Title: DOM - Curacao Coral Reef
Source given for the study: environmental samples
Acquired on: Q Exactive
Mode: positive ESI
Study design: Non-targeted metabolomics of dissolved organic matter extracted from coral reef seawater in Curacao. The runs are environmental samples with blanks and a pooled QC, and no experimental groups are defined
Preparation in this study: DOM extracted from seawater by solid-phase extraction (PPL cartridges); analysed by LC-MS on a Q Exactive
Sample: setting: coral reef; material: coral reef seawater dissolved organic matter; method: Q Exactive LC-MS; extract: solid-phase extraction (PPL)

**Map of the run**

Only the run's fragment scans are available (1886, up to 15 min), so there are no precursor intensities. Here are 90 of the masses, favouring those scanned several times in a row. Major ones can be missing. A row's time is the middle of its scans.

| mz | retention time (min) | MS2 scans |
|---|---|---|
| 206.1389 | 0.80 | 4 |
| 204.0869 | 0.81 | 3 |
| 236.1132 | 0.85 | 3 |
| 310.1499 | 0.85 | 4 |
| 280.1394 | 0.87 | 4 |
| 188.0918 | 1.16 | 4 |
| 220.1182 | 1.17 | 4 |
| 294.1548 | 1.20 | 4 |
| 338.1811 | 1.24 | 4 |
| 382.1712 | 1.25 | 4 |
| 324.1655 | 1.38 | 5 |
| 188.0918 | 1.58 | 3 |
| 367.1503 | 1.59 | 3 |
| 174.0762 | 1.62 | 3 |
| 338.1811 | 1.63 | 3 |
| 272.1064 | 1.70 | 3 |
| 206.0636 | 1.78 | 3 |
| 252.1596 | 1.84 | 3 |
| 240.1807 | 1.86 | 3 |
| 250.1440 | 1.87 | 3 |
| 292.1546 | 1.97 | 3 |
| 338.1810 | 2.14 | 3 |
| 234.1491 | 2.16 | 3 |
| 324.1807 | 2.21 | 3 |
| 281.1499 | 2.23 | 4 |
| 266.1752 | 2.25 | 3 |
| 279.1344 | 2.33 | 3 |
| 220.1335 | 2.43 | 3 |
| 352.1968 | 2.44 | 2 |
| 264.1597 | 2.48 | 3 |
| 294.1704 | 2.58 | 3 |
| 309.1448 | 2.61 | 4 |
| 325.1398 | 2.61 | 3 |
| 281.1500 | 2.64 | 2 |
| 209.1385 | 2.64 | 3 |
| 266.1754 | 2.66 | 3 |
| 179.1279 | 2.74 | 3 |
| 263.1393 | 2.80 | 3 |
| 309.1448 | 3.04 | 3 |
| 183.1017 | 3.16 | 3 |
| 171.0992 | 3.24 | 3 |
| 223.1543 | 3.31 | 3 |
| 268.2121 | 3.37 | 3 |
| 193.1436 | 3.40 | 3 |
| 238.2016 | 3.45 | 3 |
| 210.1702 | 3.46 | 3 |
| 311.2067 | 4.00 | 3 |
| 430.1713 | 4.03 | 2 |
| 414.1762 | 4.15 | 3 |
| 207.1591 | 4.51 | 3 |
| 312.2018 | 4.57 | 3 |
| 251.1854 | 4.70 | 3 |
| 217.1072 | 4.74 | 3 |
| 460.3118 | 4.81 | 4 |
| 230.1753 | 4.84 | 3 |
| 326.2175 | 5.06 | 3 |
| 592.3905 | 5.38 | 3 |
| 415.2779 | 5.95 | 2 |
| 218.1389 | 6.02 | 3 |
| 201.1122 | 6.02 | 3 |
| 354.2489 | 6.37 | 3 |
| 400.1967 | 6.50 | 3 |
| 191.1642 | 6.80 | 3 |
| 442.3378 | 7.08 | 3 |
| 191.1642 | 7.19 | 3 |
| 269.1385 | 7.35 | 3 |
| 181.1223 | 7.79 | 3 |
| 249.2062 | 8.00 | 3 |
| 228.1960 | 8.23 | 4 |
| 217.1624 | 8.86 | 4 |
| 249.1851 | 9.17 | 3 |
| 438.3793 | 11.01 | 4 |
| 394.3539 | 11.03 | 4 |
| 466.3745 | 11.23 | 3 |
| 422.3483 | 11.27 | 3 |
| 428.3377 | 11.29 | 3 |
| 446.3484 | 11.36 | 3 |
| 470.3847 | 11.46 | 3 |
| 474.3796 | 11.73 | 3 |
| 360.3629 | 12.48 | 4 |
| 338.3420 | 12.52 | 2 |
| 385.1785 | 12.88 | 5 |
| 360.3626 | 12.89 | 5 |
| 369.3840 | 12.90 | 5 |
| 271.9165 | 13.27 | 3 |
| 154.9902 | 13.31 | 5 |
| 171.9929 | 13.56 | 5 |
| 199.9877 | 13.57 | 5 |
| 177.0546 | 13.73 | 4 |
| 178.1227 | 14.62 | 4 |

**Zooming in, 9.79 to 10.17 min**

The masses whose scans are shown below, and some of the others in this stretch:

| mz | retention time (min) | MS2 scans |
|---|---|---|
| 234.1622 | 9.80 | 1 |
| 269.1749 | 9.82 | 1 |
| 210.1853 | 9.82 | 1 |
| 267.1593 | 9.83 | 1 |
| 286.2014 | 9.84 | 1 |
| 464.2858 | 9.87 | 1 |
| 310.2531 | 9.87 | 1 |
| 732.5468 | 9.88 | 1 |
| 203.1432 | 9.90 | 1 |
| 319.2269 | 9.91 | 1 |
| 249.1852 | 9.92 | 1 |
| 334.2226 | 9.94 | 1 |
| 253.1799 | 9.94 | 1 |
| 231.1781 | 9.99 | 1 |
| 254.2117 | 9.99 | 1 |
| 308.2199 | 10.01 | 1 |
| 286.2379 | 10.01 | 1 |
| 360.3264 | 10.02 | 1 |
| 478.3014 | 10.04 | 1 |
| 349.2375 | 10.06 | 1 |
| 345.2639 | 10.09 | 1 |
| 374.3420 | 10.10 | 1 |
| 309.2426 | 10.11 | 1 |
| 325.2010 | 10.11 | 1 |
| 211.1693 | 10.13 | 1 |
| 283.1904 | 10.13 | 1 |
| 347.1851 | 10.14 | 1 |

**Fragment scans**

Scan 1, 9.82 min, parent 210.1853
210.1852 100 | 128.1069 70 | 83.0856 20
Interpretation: Likely formula C13H23NO ([M+H]+, ion C13H24NO+).
Peak formulas, by exact mass: 83.0856 C6H11+ (loss of C7H13NO) | 128.1069 C7H14NO+ (loss of C6H10) | 210.1852 C13H24NO+ (precursor)

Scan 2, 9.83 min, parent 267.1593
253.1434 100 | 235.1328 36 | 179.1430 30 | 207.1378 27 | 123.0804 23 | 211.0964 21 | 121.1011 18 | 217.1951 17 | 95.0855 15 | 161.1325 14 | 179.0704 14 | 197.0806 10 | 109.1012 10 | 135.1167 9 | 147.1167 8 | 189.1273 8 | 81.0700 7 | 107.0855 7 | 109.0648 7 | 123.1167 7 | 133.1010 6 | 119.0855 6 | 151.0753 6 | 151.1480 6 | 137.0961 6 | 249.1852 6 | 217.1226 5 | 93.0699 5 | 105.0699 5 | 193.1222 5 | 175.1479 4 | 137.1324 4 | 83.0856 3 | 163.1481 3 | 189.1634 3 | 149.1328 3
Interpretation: Likely formula C15H22O4 ([M+H]+, ion C15H23O4+).
Peak formulas, by exact mass: 81.0700 C6H9+ (loss of C9H14O4) | 93.0699 C7H9+ (loss of C8H14O4) | 95.0855 C7H11+ (loss of C8H12O4) | 105.0699 C8H9+ (loss of C7H14O4) | 107.0855 C8H11+ (loss of C7H12O4) | 109.0648 C7H9O+ (loss of C8H14O3) | 109.1012 C8H13+ (loss of C7H10O4) | 119.0855 C9H11+ (loss of C6H12O4) | 121.1011 C9H13+ (loss of C6H10O4) | 123.0804 C8H11O+ (loss of C7H12O3) | 123.1167 C9H15+ (loss of C6H8O4) | 133.1010 C10H13+ (loss of C5H10O4) | 135.1167 C10H15+ (loss of C5H8O4) | 137.0961 C9H13O+ (loss of C6H10O3) | 147.1167 C11H15+ (loss of C4H8O4) | 151.0753 C9H11O2+ (loss of C6H12O2) | 151.1480 C11H19+ (loss of C4H4O4) | 161.1325 C12H17+ (loss of C3H6O4) | 179.0704 C10H11O3+ (loss of C5H12O) | 179.1430 C12H19O+ (loss of C3H4O3) | 189.1273 C13H17O+ (loss of C2H6O3) | 193.1222 C12H17O2+ (loss of C3H6O2) | 197.0806 C10H13O4+ (loss of C5H10) | 207.1378 C13H19O2+ (loss of C2H4O2) | 211.0964 C11H15O4+ (loss of C4H8) | 217.1226 C14H17O2+ | 235.1328 C14H19O3+ (loss of CH4O) | 253.1434 C14H21O4+ (loss of CH2)

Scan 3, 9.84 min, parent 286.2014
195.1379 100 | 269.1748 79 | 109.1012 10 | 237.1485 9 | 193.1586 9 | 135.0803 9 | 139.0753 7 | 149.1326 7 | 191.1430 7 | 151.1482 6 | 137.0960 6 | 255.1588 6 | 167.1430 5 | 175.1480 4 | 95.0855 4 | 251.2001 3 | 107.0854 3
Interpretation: Ion formula C15H28NO4+; adduct and structure open.
Peak formulas, by exact mass: 109.1012 C8H13+ (loss of C7H15NO4) | 135.0803 C9H11O+ | 137.0960 C9H13O+ (loss of C6H15NO3) | 139.0753 C8H11O2+ (loss of C7H17NO2) | 149.1326 C11H17+ (loss of C4H11NO4) | 151.1482 C11H19+ (loss of C4H9NO4) | 167.1430 C11H19O+ (loss of C4H9NO3) | 191.1430 C13H19O+ | 193.1586 C13H21O+ (loss of C2H7NO3) | 195.1379 C12H19O2+ (loss of C3H9NO2) | 237.1485 C14H21O3+ | 255.1588 C14H23O4+ (loss of CH5N) | 269.1748 C15H25O4+ (loss of NH3)

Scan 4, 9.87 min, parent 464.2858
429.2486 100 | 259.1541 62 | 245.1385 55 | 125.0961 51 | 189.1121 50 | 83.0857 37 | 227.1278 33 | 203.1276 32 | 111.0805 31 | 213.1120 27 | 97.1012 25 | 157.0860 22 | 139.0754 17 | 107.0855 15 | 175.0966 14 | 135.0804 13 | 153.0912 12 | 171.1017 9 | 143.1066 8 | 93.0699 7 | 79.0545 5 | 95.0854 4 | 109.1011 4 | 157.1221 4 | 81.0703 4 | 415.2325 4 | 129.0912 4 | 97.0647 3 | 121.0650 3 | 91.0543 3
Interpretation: Likely formula C22H38O9 ([M+NH4]+, ion C22H42NO9+).
Peak formulas, by exact mass: 79.0545 C6H7+ | 83.0857 C6H11+ | 93.0699 C7H9+ | 95.0854 C7H11+ | 97.1012 C7H13+ | 107.0855 C8H11+ | 109.1011 C8H13+ | 111.0805 C7H11O+ | 125.0961 C8H13O+ | 135.0804 C9H11O+ | 139.0754 C8H11O2+ | 143.1066 C8H15O2+ | 153.0912 C9H13O2+ | 157.0860 C8H13O3+ | 171.1017 C9H15O3+ | 175.0966 C8H15O4+ | 189.1121 C9H17O4+ | 203.1276 C10H19O4+ | 213.1120 C11H17O4+ | 227.1278 C12H19O4+ | 245.1385 C12H21O5+ | 259.1541 C13H23O5+ | 429.2486 C22H37O8+ (loss of H2O + NH3)
Ranked candidates for C22H38O9 [M+NH4]+: COC(=O)CCCCCCCC(=O)OCC(O)COC(=O)CCCCCCCC(=O)O (in silico), p=5% | COC(=O)CCCCCCCC(=O)OC(CO)COC(=O)CCCCCCCC(=O)O (in silico), p=4% | COC(=O)CCCCCCCC(=O)OCC(CO)OC(=O)CCCCCCCC(=O)O (in silico), p=4% | not listed, p=87%

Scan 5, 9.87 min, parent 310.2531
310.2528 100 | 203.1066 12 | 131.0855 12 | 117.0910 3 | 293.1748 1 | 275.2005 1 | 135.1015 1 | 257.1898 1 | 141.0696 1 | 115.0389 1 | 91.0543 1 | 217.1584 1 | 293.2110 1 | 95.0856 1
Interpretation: Small ions: 141.0696 C11H9+, 131.0855 C10H11+, 91.0543 C7H7+.

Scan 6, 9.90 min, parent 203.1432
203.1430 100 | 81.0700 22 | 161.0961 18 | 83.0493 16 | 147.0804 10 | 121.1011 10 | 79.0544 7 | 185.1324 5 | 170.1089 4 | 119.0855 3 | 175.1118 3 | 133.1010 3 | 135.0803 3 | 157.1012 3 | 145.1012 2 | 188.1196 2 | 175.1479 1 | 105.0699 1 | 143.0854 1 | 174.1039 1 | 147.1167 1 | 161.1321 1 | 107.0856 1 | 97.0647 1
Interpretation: Ion formula C14H19O+; adduct and structure open.
Peak formulas, by exact mass: 79.0544 C6H7+ (loss of C8H12O) | 81.0700 C6H9+ (loss of C8H10O) | 83.0493 C5H7O+ (loss of C9H12) | 105.0699 C8H9+ (loss of C6H10O) | 119.0855 C9H11+ (loss of C5H8O) | 121.1011 C9H13+ (loss of C5H6O) | 133.1010 C10H13+ (loss of C4H6O) | 135.0803 C9H11O+ (loss of C5H8) | 143.0854 C11H11+ (loss of C3H8O) | 145.1012 C11H13+ (loss of C3H6O) | 147.0804 C10H11O+ (loss of C4H8) | 147.1167 C11H15+ (loss of C3H4O) | 157.1012 C12H13+ (loss of C2H6O) | 161.0961 C11H13O+ (loss of C3H6) | 161.1321 C12H17+ (loss of C2H2O) | 170.1089 C13H14+• | 175.1118 C12H15O+ (loss of C2H4) | 175.1479 C13H19+ (loss of CO) | 185.1324 C14H17+ (loss of H2O) | 203.1430 C14H19O+ (precursor)

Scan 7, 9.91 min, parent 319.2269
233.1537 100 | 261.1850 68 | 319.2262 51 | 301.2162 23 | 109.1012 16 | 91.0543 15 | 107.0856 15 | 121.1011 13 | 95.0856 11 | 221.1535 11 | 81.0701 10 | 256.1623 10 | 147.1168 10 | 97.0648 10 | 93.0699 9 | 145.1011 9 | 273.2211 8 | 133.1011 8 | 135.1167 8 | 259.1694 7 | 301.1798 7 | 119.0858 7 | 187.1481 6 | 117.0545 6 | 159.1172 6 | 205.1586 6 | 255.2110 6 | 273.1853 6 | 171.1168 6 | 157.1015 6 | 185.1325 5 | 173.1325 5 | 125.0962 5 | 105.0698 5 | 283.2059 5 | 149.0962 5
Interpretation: Ion formula C20H31O3+; adduct and structure open.
Peak formulas, by exact mass: 81.0701 C6H9+ | 91.0543 C7H7+ | 93.0699 C7H9+ | 95.0856 C7H11+ | 97.0648 C6H9O+ | 105.0698 C8H9+ | 107.0856 C8H11+ | 109.1012 C8H13+ | 117.0545 C5H9O3+ | 119.0858 C9H11+ | 121.1011 C9H13+ (loss of C11H18O3) | 125.0962 C8H13O+ (loss of C12H18O2) | 133.1011 C10H13+ (loss of C10H18O3) | 135.1167 C10H15+ (loss of C10H16O3) | 145.1011 C11H13+ (loss of C9H18O3) | 147.1168 C11H15+ (loss of C9H16O3) | 149.0962 C10H13O+ (loss of C10H18O2) | 157.1015 C12H13+ (loss of C8H18O3) | 159.1172 C12H15+ (loss of C8H16O3) | 171.1168 C13H15+ (loss of C7H16O3) | 173.1325 C13H17+ (loss of C7H14O3) | 185.1325 C14H17+ (loss of C6H14O3) | 187.1481 C14H19+ (loss of C6H12O3) | 205.1586 C14H21O+ (loss of C6H10O2) | 221.1535 C14H21O2+ (loss of C6H10O) | 233.1537 C15H21O2+ (loss of C5H10O) | 255.2110 C19H27+ (loss of CH2O2 + H2O) | 259.1694 C17H23O2+ (loss of C3H8O) | 261.1850 C17H25O2+ (loss of C3H6O) | 273.1853 C18H25O2+ (loss of C2H6O) | 273.2211 C19H29O+ (loss of CH2O2) | 283.2059 C20H27O+ (loss of 2 H2O) | 301.2162 C20H29O2+ (loss of H2O) | 319.2262 C20H31O3+ (precursor)

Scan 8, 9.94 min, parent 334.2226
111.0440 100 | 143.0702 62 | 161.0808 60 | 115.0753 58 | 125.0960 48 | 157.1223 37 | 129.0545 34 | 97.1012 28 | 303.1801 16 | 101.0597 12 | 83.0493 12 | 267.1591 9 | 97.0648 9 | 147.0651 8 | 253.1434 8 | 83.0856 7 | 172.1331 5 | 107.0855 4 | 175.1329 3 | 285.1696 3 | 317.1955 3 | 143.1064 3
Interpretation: Ion formula C16H32NO6+; adduct and structure open.
Peak formulas, by exact mass: 83.0493 C5H7O+ | 83.0856 C6H11+ | 97.0648 C6H9O+ | 97.1012 C7H13+ | 101.0597 C5H9O2+ | 111.0440 C6H7O2+ | 115.0753 C6H11O2+ | 125.0960 C8H13O+ | 129.0545 C6H9O3+ | 143.0702 C7H11O3+ (loss of C9H21NO3) | 147.0651 C6H11O4+ (loss of C10H21NO2) | 157.1223 C9H17O2+ (loss of C7H15NO4) | 161.0808 C7H13O4+ (loss of C9H19NO2) | 172.1331 C9H18NO2+ (loss of C7H14O4) | 253.1434 C14H21O4+ | 267.1591 C15H23O4+ | 303.1801 C15H27O6+ (loss of CH5N)

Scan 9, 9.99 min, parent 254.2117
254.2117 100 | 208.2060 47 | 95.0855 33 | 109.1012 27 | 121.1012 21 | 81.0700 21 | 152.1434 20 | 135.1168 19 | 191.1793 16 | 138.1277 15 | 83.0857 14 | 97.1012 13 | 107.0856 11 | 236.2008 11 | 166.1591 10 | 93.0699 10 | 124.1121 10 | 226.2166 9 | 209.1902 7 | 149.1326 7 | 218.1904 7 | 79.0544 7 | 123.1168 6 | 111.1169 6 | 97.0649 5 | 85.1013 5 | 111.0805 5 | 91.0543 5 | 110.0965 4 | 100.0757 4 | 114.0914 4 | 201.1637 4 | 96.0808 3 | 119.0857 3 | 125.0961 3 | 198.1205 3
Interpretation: Ion formula C15H28NO2+; adduct and structure open.
Peak formulas, by exact mass: 79.0544 C6H7+ (loss of C9H21NO2) | 81.0700 C6H9+ (loss of C9H19NO2) | 83.0857 C6H11+ (loss of C9H17NO2) | 85.1013 C6H13+ (loss of C9H15NO2) | 91.0543 C7H7+ | 93.0699 C7H9+ (loss of C8H19NO2) | 95.0855 C7H11+ (loss of C8H17NO2) | 96.0808 C6H10N+ (loss of C9H18O2) | 97.0649 C6H9O+ (loss of C9H19NO) | 97.1012 C7H13+ (loss of C8H15NO2) | 100.0757 C5H10NO+ (loss of C10H18O) | 107.0856 C8H11+ (loss of C7H17NO2) | 109.1012 C8H13+ (loss of C7H15NO2) | 110.0965 C7H12N+ (loss of C8H16O2) | 111.0805 C7H11O+ (loss of C8H17NO) | 111.1169 C8H15+ (loss of C7H13NO2) | 114.0914 C6H12NO+ (loss of C9H16O) | 119.0857 C9H11+ | 121.1012 C9H13+ (loss of C6H15NO2) | 123.1168 C9H15+ (loss of C6H13NO2) | 124.1121 C8H14N+ (loss of C7H14O2) | 125.0961 C8H13O+ (loss of C7H15NO) | 135.1168 C10H15+ (loss of C5H13NO2) | 138.1277 C9H16N+ (loss of C6H12O2) | 149.1326 C11H17+ (loss of C4H11NO2) | 152.1434 C10H18N+ (loss of C5H10O2) | 166.1591 C11H20N+ (loss of C4H8O2) | 191.1793 C14H23+ (loss of CH5NO2) | 201.1637 C15H21+ (loss of 2 H2O + NH3) | 208.2060 C14H26N+ (loss of CH2O2) | 209.1902 C14H25O+ (loss of CH3NO) | 218.1904 C15H24N+ (loss of 2 H2O) | 226.2166 C14H28NO+ (loss of CO) | 236.2008 C15H26NO+ (loss of H2O) | 254.2117 C15H28NO2+ (precursor)

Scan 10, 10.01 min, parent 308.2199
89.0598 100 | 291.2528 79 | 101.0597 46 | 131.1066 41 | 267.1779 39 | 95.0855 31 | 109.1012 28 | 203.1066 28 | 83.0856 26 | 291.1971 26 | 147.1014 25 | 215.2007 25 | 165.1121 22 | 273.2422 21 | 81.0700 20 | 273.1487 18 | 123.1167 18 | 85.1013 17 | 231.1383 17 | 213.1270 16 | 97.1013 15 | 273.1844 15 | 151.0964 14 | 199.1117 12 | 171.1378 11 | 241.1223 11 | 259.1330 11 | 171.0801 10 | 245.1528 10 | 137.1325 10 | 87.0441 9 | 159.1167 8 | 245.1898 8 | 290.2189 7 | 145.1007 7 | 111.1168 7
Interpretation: Likely formula C16H31NO3 ([M+Na]+, ion C16H31NNaO3+). This ion alone may not settle the call.
Peak formulas, by exact mass: 81.0700 C6H9+ | 83.0856 C6H11+ | 85.1013 C6H13+ | 87.0441 C4H7O2+ | 95.0855 C7H11+ | 97.1013 C7H13+ | 101.0597 C5H9O2+ | 109.1012 C8H13+ (loss of C8H18NNaO3) | 111.1168 C8H15+ (loss of C8H16NNaO3) | 123.1167 C9H15+ (loss of C7H16NNaO3) | 131.1066 C7H15O2+ (loss of C9H16NNaO) | 137.1325 C10H17+ (loss of C6H14NNaO3) | 145.1007 C11H13+ | 147.1014 C7H15O3+ (loss of C9H16NNa) | 159.1167 C12H15+ | 171.1378 C10H19O2+ (loss of C6H12NNaO) | 215.2007 C13H27O2+ (loss of C3H4NNaO)

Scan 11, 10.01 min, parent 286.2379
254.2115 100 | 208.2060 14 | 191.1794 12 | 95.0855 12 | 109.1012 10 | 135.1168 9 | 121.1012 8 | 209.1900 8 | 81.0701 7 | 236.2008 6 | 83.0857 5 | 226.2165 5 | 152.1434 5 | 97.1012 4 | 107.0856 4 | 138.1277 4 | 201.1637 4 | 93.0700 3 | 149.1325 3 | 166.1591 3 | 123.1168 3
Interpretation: Elutes with scan 10, and the two masses fit one molecule, C16H31NO3, as [M+Na]+ there and [M+H]+ here. That would make the ion C16H32NO3+.
Peak formulas, by exact mass: 81.0701 C6H9+ | 83.0857 C6H11+ | 95.0855 C7H11+ (loss of C9H21NO3) | 97.1012 C7H13+ (loss of C9H19NO3) | 109.1012 C8H13+ (loss of C8H19NO3) | 121.1012 C9H13+ | 135.1168 C10H15+ | 152.1434 C10H18N+ (loss of C6H14O3) | 191.1794 C14H23+ | 208.2060 C14H26N+ (loss of C2H6O3) | 209.1900 C14H25O+ (loss of C2H7NO2) | 226.2165 C14H28NO+ (loss of C2H4O2) | 236.2008 C15H26NO+ | 254.2115 C15H28NO2+ (loss of CH4O)

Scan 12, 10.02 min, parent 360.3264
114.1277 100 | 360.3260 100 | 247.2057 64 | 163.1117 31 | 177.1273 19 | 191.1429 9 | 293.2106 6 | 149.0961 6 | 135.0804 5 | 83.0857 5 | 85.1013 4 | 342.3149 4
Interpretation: Likely formula C24H41NO ([M+H]+, ion C24H42NO+).
Peak formulas, by exact mass: 83.0857 C6H11+ | 85.1013 C6H13+ | 114.1277 C7H16N+ | 135.0804 C9H11O+ | 149.0961 C10H13O+ | 163.1117 C11H15O+ (loss of C13H27N) | 177.1273 C12H17O+ (loss of C12H25N) | 191.1429 C13H19O+ (loss of C11H23N) | 247.2057 C17H27O+ (loss of C7H15N) | 360.3260 C24H42NO+ (precursor)

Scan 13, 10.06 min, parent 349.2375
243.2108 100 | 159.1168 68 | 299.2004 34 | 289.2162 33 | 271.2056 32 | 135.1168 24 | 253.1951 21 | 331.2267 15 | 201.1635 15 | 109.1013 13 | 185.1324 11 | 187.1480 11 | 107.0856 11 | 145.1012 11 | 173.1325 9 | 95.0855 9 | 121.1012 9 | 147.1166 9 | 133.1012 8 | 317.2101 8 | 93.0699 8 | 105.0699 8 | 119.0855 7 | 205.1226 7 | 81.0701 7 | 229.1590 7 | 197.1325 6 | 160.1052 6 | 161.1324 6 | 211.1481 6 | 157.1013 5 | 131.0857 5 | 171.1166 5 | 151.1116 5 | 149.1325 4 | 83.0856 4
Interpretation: Likely formula C21H32O4 ([M+H]+, ion C21H33O4+).
Peak formulas, by exact mass: 81.0701 C6H9+ | 83.0856 C6H11+ | 93.0699 C7H9+ | 95.0855 C7H11+ | 105.0699 C8H9+ | 107.0856 C8H11+ | 109.1013 C8H13+ | 119.0855 C9H11+ | 121.1012 C9H13+ | 131.0857 C10H11+ | 133.1012 C10H13+ | 135.1168 C10H15+ | 145.1012 C11H13+ | 147.1166 C11H15+ | 149.1325 C11H17+ | 151.1116 C10H15O+ (loss of C11H18O3) | 157.1013 C12H13+ (loss of C9H20O4) | 159.1168 C12H15+ (loss of C9H18O4) | 161.1324 C12H17+ (loss of C9H16O4) | 171.1166 C13H15+ (loss of C8H18O4) | 173.1325 C13H17+ (loss of C8H16O4) | 185.1324 C14H17+ (loss of C7H16O4) | 187.1480 C14H19+ (loss of C7H14O4) | 201.1635 C15H21+ (loss of C6H12O4) | 205.1226 C13H17O2+ (loss of C8H16O2) | 229.1590 C16H21O+ (loss of C5H12O3) | 243.2108 C18H27+ (loss of C3H6O4) | 253.1951 C19H25+ | 271.2056 C19H27O+ (loss of C2H6O3) | 289.2162 C19H29O2+ (loss of C2H4O2) | 299.2004 C20H27O2+ | 331.2267 C21H31O3+ (loss of H2O)

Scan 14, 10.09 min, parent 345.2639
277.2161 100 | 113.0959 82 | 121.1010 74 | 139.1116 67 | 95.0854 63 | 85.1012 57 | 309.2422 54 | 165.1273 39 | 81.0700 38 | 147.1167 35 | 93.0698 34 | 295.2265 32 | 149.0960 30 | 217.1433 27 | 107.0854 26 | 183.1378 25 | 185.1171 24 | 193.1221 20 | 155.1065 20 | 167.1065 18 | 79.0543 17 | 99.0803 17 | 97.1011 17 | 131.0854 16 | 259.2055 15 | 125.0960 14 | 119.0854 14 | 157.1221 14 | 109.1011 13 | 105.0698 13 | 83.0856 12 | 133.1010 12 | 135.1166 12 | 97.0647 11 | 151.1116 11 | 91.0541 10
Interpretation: Tentatively the lipid FA 18:1;O3 methyl ester (C19H36O5, [M+H]+).
Peak formulas, by exact mass: 79.0543 C6H7+ | 81.0700 C6H9+ | 83.0856 C6H11+ | 85.1012 C6H13+ | 91.0541 C7H7+ | 93.0698 C7H9+ | 95.0854 C7H11+ | 97.0647 C6H9O+ | 97.1011 C7H13+ | 99.0803 C6H11O+ | 105.0698 C8H9+ | 107.0854 C8H11+ | 109.1011 C8H13+ | 113.0959 C7H13O+ | 119.0854 C9H11+ | 121.1010 C9H13+ | 125.0960 C8H13O+ | 131.0854 C10H11+ | 133.1010 C10H13+ | 135.1166 C10H15+ | 139.1116 C9H15O+ | 147.1167 C11H15+ | 149.0960 C10H13O+ | 151.1116 C10H15O+ | 155.1065 C9H15O2+ (loss of C10H22O3) | 157.1221 C9H17O2+ (loss of C10H20O3) | 165.1273 C11H17O+ | 167.1065 C10H15O2+ | 183.1378 C11H19O2+ (loss of C8H18O3) | 185.1171 C10H17O3+ (loss of C9H20O2) | 217.1433 C11H21O4+ (loss of C8H16O) | 259.2055 C18H27O+ | 277.2161 C18H29O2+ | 295.2265 C18H31O3+ | 309.2422 C19H33O3+ (loss of 2 H2O)

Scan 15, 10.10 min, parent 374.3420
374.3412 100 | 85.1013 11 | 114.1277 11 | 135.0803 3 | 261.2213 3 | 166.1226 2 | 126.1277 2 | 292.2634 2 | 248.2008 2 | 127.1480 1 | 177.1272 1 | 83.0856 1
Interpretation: Likely formula C25H43NO ([M+H]+, ion C25H44NO+).
Peak formulas, by exact mass: 83.0856 C6H11+ | 85.1013 C6H13+ | 114.1277 C7H16N+ | 126.1277 C8H16N+ | 127.1480 C9H19+ | 135.0803 C9H11O+ | 166.1226 C10H16NO+ | 177.1272 C12H17O+ (loss of C13H27N) | 248.2008 C16H26NO+ (loss of C9H18) | 261.2213 C18H29O+ (loss of C7H15N) | 292.2634 C19H34NO+ (loss of C6H10) | 374.3412 C25H44NO+ (precursor)

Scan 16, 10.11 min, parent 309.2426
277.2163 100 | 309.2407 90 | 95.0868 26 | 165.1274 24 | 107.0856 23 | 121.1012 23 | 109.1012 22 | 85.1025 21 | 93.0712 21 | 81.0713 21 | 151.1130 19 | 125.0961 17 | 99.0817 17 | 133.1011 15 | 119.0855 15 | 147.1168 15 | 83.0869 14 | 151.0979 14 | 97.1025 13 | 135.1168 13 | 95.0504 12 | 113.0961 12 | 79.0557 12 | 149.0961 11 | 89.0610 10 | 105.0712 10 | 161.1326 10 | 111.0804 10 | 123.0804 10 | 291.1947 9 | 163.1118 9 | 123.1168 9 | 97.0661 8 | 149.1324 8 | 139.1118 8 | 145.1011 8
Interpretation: Appears at about the same time as scan 14, and the two masses fit one molecule, C19H36O5, as [M+H]+ there and [M+H-2H2O]+ here. So this ion is probably C19H33O3+.
Peak formulas, by exact mass: 107.0856 C8H11+ | 109.1012 C8H13+ | 111.0804 C7H11O+ (loss of C12H22O2) | 113.0961 C7H13O+ (loss of C12H20O2) | 119.0855 C9H11+ (loss of C10H22O3) | 121.1012 C9H13+ (loss of C10H20O3) | 123.0804 C8H11O+ (loss of C11H22O2) | 123.1168 C9H15+ (loss of C10H18O3) | 125.0961 C8H13O+ (loss of C11H20O2) | 133.1011 C10H13+ (loss of C9H20O3) | 135.1168 C10H15+ (loss of C9H18O3) | 139.1118 C9H15O+ (loss of C10H18O2) | 145.1011 C11H13+ | 147.1168 C11H15+ (loss of C8H18O3) | 149.0961 C10H13O+ (loss of C9H20O2) | 149.1324 C11H17+ (loss of C8H16O3) | 161.1326 C12H17+ (loss of C7H16O3) | 163.1118 C11H15O+ (loss of C8H18O2) | 165.1274 C11H17O+ (loss of C8H16O2) | 277.2163 C18H29O2+ (loss of CH4O) | 309.2407 C19H33O3+ (precursor)

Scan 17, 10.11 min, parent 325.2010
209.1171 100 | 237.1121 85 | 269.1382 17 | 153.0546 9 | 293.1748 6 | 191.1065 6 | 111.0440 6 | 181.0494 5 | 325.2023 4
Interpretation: Best ion formula, uncertain: C18H29O5+.
Peak formulas, by exact mass: 111.0440 C6H7O2+ | 153.0546 C8H9O3+ (loss of C10H20O2) | 181.0494 C9H9O4+ (loss of C9H20O) | 191.1065 C12H15O2+ (loss of C6H14O3) | 209.1171 C12H17O3+ (loss of C6H12O2) | 237.1121 C13H17O4+ (loss of C5H12O) | 269.1382 C14H21O5+ (loss of C4H8) | 293.1748 C17H25O4+ (loss of CH4O) | 325.2023 C18H29O5+ (precursor)

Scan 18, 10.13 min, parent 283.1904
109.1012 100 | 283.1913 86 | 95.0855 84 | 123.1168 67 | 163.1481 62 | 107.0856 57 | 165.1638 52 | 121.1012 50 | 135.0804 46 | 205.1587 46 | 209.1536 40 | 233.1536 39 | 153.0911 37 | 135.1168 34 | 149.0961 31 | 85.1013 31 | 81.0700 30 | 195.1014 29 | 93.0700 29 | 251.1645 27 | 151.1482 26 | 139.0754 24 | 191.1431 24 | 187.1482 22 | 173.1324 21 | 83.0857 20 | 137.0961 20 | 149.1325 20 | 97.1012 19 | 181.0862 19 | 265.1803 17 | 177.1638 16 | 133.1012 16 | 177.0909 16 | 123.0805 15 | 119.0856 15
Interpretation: Likely formula C16H26O4 ([M+H]+, ion C16H27O4+).
Peak formulas, by exact mass: 81.0700 C6H9+ | 83.0857 C6H11+ | 85.1013 C6H13+ (loss of C10H14O4) | 93.0700 C7H9+ (loss of C9H18O4) | 95.0855 C7H11+ (loss of C9H16O4) | 97.1012 C7H13+ (loss of C9H14O4) | 107.0856 C8H11+ (loss of C8H16O4) | 109.1012 C8H13+ (loss of C8H14O4) | 119.0856 C9H11+ (loss of C7H16O4) | 121.1012 C9H13+ (loss of C7H14O4) | 123.0805 C8H11O+ (loss of C8H16O3) | 123.1168 C9H15+ (loss of C7H12O4) | 133.1012 C10H13+ (loss of C6H14O4) | 135.0804 C9H11O+ (loss of C7H16O3) | 135.1168 C10H15+ (loss of C6H12O4) | 137.0961 C9H13O+ (loss of C7H14O3) | 139.0754 C8H11O2+ (loss of C8H16O2) | 149.0961 C10H13O+ (loss of C6H14O3) | 149.1325 C11H17+ (loss of C5H10O4) | 151.1482 C11H19+ (loss of C5H8O4) | 153.0911 C9H13O2+ (loss of C7H14O2) | 163.1481 C12H19+ (loss of C4H8O4) | 165.1638 C12H21+ (loss of C4H6O4) | 173.1324 C13H17+ | 177.1638 C13H21+ (loss of C3H6O4) | 181.0862 C10H13O3+ (loss of C6H14O) | 187.1482 C14H19+ | 191.1431 C13H19O+ (loss of C3H8O3) | 195.1014 C11H15O3+ (loss of C5H12O) | 205.1587 C14H21O+ (loss of C2H6O3) | 209.1536 C13H21O2+ (loss of C3H6O2) | 233.1536 C15H21O2+ | 251.1645 C15H23O3+ (loss of CH4O) | 265.1803 C16H25O3+ (loss of H2O) | 283.1913 C16H27O4+ (precursor)

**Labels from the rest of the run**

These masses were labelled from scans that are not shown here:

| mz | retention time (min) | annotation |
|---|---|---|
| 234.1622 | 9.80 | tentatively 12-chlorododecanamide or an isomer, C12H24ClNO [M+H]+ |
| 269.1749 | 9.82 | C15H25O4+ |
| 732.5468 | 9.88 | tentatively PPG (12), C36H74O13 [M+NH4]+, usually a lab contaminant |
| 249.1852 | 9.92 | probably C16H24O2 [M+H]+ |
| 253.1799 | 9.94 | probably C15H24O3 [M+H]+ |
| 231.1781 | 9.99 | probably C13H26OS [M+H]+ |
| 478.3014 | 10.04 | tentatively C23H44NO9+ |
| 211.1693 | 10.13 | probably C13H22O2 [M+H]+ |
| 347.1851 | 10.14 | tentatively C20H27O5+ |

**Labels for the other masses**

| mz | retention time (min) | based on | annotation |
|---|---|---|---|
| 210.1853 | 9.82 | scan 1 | probably C13H23NO [M+H]+ |
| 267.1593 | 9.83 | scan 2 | probably C15H22O4 [M+H]+ |
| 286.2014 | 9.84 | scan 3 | C15H28NO4+ |
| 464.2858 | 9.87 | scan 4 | probably C22H38O9 [M+NH4]+ |
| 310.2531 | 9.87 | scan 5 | not assigned |
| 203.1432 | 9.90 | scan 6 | C14H19O+ |
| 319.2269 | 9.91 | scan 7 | C20H31O3+ |
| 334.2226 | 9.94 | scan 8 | C16H32NO6+ |
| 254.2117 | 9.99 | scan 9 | C15H28NO2+ |
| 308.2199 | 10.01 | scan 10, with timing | probably [M+Na]+ of the molecule that gives 286.2379 (C16H31NO3) |
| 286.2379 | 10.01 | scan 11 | probably C16H31NO3 [M+H]+ |
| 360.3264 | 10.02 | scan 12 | probably C24H41NO [M+H]+ |
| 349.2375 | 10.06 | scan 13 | probably C21H32O4 [M+H]+ |
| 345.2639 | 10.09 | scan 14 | tentatively FA 18:1;O3 methyl ester, C19H36O5 [M+H]+ |
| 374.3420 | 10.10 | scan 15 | probably C25H43NO [M+H]+ |
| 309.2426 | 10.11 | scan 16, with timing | probably [M+H-2H2O]+ of the molecule that gives 345.2639 (tentatively FA 18:1;O3 methyl ester) |
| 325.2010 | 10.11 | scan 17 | tentatively C18H29O5+ |
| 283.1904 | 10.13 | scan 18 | probably C16H26O4 [M+H]+ |

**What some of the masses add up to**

- At 10.01 min, 2 masses probably come from one molecule, C16H31NO3: 286.2379 [M+H]+ and 308.2199 [M+Na]+.
- At 10.09 min, 2 masses probably come from one molecule, tentatively FA 18:1;O3 methyl ester (C19H36O5): 345.2639 [M+H]+ and 309.2426 [M+H-2H2O]+.